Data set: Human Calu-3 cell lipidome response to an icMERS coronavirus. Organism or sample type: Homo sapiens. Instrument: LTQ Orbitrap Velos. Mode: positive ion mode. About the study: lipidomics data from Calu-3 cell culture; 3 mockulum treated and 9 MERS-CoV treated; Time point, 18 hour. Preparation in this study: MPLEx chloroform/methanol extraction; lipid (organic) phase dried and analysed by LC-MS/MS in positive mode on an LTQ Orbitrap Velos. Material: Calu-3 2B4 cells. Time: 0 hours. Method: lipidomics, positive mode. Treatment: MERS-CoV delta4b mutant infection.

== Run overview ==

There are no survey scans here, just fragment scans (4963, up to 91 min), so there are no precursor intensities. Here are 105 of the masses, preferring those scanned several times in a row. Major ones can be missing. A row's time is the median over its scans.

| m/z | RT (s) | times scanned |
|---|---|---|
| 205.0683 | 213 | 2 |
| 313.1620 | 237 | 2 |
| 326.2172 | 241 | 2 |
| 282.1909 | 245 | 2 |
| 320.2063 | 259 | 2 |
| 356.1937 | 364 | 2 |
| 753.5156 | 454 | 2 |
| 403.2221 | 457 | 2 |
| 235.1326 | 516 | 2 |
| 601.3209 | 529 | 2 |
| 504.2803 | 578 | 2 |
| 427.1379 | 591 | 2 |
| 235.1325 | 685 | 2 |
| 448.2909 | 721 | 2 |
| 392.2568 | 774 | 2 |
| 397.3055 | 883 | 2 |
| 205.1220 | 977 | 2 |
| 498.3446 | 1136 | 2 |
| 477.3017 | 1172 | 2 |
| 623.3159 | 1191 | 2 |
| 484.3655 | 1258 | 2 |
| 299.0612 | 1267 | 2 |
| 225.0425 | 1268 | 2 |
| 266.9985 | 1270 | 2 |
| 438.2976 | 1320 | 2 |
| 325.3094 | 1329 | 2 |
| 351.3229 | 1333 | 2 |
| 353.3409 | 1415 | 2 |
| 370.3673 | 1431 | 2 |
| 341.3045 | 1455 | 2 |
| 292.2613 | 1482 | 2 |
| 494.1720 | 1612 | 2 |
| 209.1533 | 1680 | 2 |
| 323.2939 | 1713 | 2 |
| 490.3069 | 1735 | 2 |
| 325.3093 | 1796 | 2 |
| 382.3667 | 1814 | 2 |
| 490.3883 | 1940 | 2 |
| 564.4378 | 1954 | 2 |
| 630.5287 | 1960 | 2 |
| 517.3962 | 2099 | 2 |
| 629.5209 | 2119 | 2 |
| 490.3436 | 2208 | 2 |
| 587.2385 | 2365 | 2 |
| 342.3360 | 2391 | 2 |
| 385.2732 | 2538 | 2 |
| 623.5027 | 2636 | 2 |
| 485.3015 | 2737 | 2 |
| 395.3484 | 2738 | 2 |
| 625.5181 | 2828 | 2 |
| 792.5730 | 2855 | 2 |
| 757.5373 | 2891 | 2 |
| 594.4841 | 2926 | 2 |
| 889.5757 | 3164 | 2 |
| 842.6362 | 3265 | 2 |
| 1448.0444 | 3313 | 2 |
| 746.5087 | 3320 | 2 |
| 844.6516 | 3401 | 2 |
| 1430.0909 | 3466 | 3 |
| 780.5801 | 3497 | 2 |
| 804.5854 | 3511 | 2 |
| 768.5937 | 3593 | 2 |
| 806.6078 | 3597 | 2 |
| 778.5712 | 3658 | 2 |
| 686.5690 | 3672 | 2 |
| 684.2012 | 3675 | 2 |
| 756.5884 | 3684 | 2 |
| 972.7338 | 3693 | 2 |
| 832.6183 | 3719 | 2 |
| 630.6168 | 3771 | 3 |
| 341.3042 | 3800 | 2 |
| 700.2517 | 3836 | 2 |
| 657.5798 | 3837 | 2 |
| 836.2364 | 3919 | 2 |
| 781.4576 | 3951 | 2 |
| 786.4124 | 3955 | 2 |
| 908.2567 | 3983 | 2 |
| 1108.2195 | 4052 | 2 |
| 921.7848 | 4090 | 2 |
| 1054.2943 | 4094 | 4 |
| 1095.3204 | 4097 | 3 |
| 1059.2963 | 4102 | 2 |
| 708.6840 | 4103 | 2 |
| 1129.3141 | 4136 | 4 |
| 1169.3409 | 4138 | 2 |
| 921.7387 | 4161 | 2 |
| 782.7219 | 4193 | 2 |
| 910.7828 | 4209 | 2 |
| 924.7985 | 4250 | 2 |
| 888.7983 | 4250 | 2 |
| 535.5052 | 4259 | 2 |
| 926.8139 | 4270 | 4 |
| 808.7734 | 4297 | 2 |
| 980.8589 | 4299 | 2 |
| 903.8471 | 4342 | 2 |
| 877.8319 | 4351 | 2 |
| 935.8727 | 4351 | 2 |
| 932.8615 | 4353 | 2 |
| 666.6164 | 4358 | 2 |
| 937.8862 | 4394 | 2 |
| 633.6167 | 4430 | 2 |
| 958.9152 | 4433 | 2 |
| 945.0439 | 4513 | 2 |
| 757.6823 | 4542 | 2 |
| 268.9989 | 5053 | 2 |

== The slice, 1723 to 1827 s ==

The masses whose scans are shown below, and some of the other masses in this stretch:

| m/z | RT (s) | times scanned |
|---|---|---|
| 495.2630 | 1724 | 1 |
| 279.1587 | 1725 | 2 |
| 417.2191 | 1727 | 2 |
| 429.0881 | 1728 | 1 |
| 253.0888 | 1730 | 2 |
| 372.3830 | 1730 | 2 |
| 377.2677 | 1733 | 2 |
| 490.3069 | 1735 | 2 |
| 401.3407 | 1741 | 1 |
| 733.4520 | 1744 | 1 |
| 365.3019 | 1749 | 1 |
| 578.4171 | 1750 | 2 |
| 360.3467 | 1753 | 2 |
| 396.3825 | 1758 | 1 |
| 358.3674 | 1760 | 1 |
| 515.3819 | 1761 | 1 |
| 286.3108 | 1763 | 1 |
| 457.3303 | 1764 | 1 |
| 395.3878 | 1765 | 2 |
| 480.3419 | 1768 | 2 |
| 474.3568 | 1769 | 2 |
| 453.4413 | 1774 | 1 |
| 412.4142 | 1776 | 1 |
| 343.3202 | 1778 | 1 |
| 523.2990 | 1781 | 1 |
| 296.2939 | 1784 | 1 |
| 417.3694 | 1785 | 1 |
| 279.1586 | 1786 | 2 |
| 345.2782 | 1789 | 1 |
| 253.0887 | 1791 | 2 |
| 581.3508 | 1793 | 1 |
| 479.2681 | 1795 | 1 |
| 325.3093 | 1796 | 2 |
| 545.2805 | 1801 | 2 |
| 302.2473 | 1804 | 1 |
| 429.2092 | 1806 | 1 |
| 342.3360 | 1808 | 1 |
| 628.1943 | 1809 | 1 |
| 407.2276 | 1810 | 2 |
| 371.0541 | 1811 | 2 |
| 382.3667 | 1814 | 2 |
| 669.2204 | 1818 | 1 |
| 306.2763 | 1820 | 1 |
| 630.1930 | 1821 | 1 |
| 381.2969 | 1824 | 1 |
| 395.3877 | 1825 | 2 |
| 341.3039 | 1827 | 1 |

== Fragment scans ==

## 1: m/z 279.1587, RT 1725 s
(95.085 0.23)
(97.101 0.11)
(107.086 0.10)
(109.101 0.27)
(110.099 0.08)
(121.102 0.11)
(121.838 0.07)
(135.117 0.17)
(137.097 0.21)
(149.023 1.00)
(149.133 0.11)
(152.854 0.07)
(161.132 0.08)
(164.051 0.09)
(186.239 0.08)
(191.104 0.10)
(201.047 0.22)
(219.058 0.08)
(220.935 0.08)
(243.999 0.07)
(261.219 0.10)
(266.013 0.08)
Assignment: Ion C16H23O4+, likely [M+H]+ of C16H22O4; structure open. Confidence 0.94. Class: Benzene and substituted derivatives.
Fragment ions:
m/z 95.085 C7H11+
m/z 97.101 C7H13+
m/z 107.086 C8H11+
m/z 109.101 C8H13+
m/z 121.102 C9H13+
m/z 135.117 C10H15+
m/z 137.097 C9H13O+
m/z 149.023 C8H5O3+
m/z 149.133 C11H17+
m/z 161.132 C12H17+

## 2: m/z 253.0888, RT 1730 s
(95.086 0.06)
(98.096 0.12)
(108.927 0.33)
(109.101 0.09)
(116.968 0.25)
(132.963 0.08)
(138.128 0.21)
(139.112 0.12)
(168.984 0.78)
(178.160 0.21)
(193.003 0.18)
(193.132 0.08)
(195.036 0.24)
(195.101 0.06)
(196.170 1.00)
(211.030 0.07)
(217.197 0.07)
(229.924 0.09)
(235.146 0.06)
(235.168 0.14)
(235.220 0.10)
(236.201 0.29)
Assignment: By mass alone: 139.112 C9H15O+, 109.101 C8H13+, 95.086 C7H11+.

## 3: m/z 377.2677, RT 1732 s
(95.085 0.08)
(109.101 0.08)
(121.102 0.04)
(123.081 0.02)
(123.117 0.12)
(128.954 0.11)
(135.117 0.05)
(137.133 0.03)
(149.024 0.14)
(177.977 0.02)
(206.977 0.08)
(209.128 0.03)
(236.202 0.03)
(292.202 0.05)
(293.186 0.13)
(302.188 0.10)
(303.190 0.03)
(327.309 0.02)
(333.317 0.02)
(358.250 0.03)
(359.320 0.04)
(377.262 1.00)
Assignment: Best ion formula, uncertain: C23H37O4+. Confidence 0.51.
Fragment ions:
m/z 95.085 C7H11+
m/z 109.101 C8H13+
m/z 121.102 C9H13+
m/z 123.081 C8H11O+
m/z 123.117 C9H15+
m/z 135.117 C10H15+
m/z 137.133 C10H17+
m/z 149.024 C8H5O3+
m/z 292.202 C18H28O3+•
m/z 302.188 C19H26O3+•
m/z 358.250 C23H34O3+•

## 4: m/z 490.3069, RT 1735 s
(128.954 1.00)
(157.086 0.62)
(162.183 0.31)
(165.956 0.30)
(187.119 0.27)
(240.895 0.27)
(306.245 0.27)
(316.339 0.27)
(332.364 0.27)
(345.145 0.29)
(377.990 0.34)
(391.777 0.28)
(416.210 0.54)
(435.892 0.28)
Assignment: Best ion formula, uncertain: C28H45NO4P+. Another ion of the same compound would help confirm this.

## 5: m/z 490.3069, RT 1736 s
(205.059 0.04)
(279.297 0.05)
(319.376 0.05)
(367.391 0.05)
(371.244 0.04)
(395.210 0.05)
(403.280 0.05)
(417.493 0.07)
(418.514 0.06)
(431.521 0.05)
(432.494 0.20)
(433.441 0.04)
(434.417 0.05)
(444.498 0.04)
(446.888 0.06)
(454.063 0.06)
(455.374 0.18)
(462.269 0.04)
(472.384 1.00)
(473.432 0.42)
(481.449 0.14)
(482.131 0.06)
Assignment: Best ion formula, uncertain: C28H45NO4P+. Another ion of the same compound would help confirm this. Much of the strong signal is not assigned to this ion.

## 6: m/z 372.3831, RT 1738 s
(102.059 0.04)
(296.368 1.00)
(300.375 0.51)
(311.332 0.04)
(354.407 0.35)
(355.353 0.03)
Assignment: Best ion formula, uncertain: C23H50NO2+. Much of the strong signal is not assigned to this ion.

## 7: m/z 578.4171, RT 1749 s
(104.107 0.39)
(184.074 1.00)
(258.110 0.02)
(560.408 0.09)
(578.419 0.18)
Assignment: Fragments are those of a lysophosphatidylcholine. Mass fits LPC 22:1, C30H60NO7P, as [M+H]+.
Fragment ions:
m/z 104.107 C5H14NO+
m/z 184.074 C5H15NO4P+
m/z 560.408 C30H59NO6P+
m/z 578.419 C30H61NO7P+ precursor

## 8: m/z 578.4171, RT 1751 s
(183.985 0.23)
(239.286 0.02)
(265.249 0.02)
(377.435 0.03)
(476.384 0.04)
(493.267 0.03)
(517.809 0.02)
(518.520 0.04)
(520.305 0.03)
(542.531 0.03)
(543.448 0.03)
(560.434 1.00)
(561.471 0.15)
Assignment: Ion formula C30H61NO7P+; adduct and structure open. A better scan would help confirm this. Much of the strong signal is not assigned to this ion.

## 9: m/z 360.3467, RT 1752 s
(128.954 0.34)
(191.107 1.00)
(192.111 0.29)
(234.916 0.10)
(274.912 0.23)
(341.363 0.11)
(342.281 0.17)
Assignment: Best ion formula, uncertain: C21H46NO3+.

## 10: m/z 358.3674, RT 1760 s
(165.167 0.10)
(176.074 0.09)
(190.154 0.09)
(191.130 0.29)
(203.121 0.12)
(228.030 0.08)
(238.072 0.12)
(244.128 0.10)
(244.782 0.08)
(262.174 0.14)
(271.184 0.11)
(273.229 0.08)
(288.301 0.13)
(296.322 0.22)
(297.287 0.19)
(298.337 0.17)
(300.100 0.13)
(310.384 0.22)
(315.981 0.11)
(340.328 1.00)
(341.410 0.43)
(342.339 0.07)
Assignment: Best ion formula, uncertain: C22H48NO2+.

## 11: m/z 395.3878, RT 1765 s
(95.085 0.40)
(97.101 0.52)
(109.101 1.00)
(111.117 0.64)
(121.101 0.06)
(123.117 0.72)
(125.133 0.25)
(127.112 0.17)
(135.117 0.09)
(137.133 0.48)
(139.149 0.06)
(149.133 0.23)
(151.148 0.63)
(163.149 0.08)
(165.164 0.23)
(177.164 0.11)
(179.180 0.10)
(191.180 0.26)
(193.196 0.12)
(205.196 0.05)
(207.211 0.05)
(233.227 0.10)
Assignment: Ion C26H51O2+, likely [M+H]+ of C26H50O2; structure open. Confidence 0.81.
Fragment ions:
m/z 95.085 C7H11+
m/z 97.101 C7H13+
m/z 109.101 C8H13+
m/z 111.117 C8H15+
m/z 121.101 C9H13+
m/z 123.117 C9H15+
m/z 125.133 C9H17+
m/z 127.112 C8H15O+
m/z 135.117 C10H15+
m/z 137.133 C10H17+
m/z 139.149 C10H19+
m/z 149.133 C11H17+
m/z 151.148 C11H19+
m/z 163.149 C12H19+
m/z 165.164 C12H21+
m/z 177.164 C13H21+
m/z 179.180 C13H23+
m/z 191.180 C14H23+
m/z 193.196 C14H25+
m/z 205.196 C15H25+
m/z 207.211 C15H27+

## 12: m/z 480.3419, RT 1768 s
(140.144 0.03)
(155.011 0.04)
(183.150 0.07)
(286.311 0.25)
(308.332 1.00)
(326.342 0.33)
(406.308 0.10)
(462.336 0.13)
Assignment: Probably LPE O-19:1, C24H50NO6P, as [M+H]+. Confidence 0.85.
Fragment ions:
m/z 286.311 C18H40NO+
m/z 308.332 C21H42N+
m/z 326.342 C21H44NO+
m/z 406.308 C21H45NO4P+
m/z 462.336 C24H49NO5P+

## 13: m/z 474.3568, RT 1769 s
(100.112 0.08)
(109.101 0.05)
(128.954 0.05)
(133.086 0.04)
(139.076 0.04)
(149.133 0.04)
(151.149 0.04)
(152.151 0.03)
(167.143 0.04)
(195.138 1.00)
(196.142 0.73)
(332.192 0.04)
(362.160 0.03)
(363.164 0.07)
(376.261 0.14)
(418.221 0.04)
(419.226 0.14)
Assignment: Best ion formula, uncertain: C29H48NO4+. A better scan would help confirm this. Confidence 0.83.
Fragment ions:
m/z 100.112 C6H14N+
m/z 109.101 C8H13+
m/z 195.138 C12H19O2+
m/z 376.261 C23H36O4+•

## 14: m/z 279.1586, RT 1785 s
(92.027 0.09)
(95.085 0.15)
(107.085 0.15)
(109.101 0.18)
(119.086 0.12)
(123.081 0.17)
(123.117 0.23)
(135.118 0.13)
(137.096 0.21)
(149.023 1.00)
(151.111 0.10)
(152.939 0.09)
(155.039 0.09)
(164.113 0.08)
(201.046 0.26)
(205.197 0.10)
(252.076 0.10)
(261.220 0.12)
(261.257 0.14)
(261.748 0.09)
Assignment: Ion C16H23O4+, likely [M+H]+ of C16H22O4; structure open. Confidence 0.87. Class: Benzene and substituted derivatives.
Fragment ions:
m/z 95.085 C7H11+
m/z 107.085 C8H11+
m/z 109.101 C8H13+
m/z 119.086 C9H11+
m/z 123.081 C8H11O+
m/z 123.117 C9H15+
m/z 135.118 C10H15+
m/z 137.096 C9H13O+
m/z 149.023 C8H5O3+

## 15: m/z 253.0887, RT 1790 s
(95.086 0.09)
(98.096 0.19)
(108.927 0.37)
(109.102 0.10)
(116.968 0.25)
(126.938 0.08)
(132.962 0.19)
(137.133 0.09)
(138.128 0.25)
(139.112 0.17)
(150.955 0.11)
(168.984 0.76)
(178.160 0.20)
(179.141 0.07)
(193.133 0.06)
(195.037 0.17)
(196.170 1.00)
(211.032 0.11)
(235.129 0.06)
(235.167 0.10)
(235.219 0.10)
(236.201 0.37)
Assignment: By mass alone: 139.112 C9H15O+, 109.102 C8H13+, 95.086 C7H11+.

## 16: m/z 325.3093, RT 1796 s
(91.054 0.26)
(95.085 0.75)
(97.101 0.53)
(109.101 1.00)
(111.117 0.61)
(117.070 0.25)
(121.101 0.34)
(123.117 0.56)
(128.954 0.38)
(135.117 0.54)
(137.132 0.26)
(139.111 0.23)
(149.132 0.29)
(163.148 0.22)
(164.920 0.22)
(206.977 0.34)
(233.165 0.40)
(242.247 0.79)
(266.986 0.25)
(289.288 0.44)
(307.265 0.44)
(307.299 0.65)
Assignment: Ion C21H41O2+, likely [M+H]+ of C21H40O2; structure open. Confidence 0.75.
Fragment ions:
m/z 91.054 C7H7+
m/z 95.085 C7H11+
m/z 97.101 C7H13+
m/z 109.101 C8H13+
m/z 111.117 C8H15+
m/z 121.101 C9H13+
m/z 123.117 C9H15+
m/z 135.117 C10H15+
m/z 137.132 C10H17+
m/z 139.111 C9H15O+
m/z 149.132 C11H17+
m/z 163.148 C12H19+
m/z 289.288 C21H37+
m/z 307.299 C21H39O+

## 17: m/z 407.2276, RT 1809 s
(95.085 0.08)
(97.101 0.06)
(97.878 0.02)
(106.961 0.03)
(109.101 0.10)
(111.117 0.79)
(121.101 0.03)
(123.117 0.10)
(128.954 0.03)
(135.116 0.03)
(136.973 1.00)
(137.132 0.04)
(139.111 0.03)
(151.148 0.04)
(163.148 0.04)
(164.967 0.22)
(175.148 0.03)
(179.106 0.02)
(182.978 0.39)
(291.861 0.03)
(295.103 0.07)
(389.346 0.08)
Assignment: Ion C20H39O4S2+, likely [M+H]+ of C20H38O4S2; structure open. Confidence 0.94.
Structure candidates for C20H38O4S2 [M+H]+, most likely first:
0.26 CCCCC(CC)COC(=O)CSSCC(=O)OCC(CC)CCCC
0.12 CC(C)CCCCCOC(=O)CSSCC(=O)OCCCCCC(C)C
0.06 octyl 2-[(2-octoxy-2-oxoethyl)disulfanyl]acetate, CCCCCCCCOC(=O)CSSCC(=O)OCCCCCCCC
0.56 not listed
Fragment ions:
m/z 95.085 C7H11+
m/z 97.101 C7H13+
m/z 109.101 C8H13+
m/z 111.117 C8H15+
m/z 123.117 C9H15+
m/z 136.973 C3H5O2S2+
m/z 151.148 C11H19+
m/z 164.967 C4H5O3S2+
m/z 182.978 C4H7O4S2+
m/z 295.103 C12H23O4S2+

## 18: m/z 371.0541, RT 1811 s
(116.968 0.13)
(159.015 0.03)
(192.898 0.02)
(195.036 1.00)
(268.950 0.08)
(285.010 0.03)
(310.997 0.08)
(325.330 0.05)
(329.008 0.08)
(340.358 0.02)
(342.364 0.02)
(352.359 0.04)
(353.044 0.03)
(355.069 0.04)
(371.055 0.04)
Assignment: Reads as metal adduct ion. A better scan would help confirm this. Confidence 0.76.

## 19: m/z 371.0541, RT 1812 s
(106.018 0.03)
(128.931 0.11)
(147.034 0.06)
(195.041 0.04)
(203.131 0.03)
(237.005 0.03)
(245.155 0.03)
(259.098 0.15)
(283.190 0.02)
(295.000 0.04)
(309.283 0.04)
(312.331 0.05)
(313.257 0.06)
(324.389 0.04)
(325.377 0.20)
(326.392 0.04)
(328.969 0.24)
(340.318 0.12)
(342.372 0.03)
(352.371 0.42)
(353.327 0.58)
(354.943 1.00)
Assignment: Reads as metal adduct ion. A better scan would help confirm this. Confidence 0.74.

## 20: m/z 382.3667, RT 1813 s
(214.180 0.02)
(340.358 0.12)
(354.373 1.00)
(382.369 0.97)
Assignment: Ion formula C24H48NO2+; adduct and structure open. Confidence 0.99.
Fragment ions:
m/z 340.358 C22H46NO+
m/z 354.373 C23H48NO+
m/z 382.369 C24H48NO2+ precursor

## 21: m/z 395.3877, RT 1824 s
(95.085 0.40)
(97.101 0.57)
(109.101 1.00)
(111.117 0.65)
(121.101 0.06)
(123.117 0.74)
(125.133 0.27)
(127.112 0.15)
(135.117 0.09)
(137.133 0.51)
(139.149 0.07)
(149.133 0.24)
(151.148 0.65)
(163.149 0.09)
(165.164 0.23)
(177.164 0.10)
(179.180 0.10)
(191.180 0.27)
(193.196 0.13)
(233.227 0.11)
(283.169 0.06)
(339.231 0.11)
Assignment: Ion C26H51O2+, likely [M+H]+ of C26H50O2; structure open. Confidence 0.80.
Fragment ions:
m/z 95.085 C7H11+
m/z 97.101 C7H13+
m/z 109.101 C8H13+
m/z 111.117 C8H15+
m/z 121.101 C9H13+
m/z 123.117 C9H15+
m/z 125.133 C9H17+
m/z 127.112 C8H15O+
m/z 135.117 C10H15+
m/z 137.133 C10H17+
m/z 139.149 C10H19+
m/z 149.133 C11H17+
m/z 151.148 C11H19+
m/z 163.149 C12H19+
m/z 165.164 C12H21+
m/z 177.164 C13H21+
m/z 179.180 C13H23+
m/z 191.180 C14H23+
m/z 193.196 C14H25+

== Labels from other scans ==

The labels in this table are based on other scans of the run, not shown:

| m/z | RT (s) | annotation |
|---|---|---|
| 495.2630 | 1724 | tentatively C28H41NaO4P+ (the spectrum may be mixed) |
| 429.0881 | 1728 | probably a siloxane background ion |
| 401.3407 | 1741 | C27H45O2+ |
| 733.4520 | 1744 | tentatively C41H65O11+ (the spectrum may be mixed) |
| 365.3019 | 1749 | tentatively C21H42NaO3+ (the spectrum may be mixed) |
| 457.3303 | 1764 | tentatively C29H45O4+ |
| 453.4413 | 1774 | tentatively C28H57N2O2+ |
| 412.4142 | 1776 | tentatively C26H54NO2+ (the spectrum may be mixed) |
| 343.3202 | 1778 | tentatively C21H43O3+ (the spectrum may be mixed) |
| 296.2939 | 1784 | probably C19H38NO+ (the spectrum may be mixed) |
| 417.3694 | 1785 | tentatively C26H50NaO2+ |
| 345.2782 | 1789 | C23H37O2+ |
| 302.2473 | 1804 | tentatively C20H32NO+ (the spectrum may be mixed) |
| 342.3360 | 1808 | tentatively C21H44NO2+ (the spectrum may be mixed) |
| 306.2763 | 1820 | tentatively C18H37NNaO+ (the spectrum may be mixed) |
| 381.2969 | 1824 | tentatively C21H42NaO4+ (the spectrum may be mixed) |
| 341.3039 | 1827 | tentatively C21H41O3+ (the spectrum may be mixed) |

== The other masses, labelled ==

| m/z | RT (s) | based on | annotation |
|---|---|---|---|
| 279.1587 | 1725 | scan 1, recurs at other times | probably C16H22O4 [M+H]+ (perhaps background, or a peak's tail) |
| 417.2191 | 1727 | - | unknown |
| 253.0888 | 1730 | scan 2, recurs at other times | unknown (perhaps background, or a peak's tail) |
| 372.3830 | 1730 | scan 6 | tentatively C23H50NO2+ (the spectrum may be mixed) |
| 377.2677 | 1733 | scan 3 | tentatively C23H37O4+ |
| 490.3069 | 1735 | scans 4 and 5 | tentatively C28H45NO4P+ |
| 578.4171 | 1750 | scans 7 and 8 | LPC 22:1, C30H60NO7P [M+H]+ |
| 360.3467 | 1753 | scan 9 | tentatively C21H46NO3+ |
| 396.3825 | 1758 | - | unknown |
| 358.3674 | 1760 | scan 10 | tentatively C22H48NO2+ |
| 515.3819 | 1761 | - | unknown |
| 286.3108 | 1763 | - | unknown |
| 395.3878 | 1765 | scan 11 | probably C26H50O2 [M+H]+ |
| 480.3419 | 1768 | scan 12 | likely LPE O-19:1, C24H50NO6P [M+H]+ |
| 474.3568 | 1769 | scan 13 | tentatively C29H48NO4+ |
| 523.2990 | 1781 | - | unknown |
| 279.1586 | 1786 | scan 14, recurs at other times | probably C16H22O4 [M+H]+ (perhaps background, or a peak's tail) |
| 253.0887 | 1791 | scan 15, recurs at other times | unknown (perhaps background, or a peak's tail) |
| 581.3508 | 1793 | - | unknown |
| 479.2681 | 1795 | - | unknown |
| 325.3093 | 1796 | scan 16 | probably C21H40O2 [M+H]+ |
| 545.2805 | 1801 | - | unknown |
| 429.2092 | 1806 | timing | probably [M+Na]+ of the molecule that gives 407.2276 (C20H38O4S2) |
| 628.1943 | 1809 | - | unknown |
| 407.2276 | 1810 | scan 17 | probably C20H38O4S2 [M+H]+ |
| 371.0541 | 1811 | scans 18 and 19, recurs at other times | probably a metal adduct ion (perhaps background, or a peak's tail) |
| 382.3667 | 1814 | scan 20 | C24H48NO2+ |
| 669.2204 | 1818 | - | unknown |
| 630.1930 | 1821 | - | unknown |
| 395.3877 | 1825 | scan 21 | probably C26H50O2 [M+H]+ |

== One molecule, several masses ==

- At 1810 s, 2 masses probably come from one molecule, C20H38O4S2: 407.2276 [M+H]+ and 429.2092 [M+Na]+.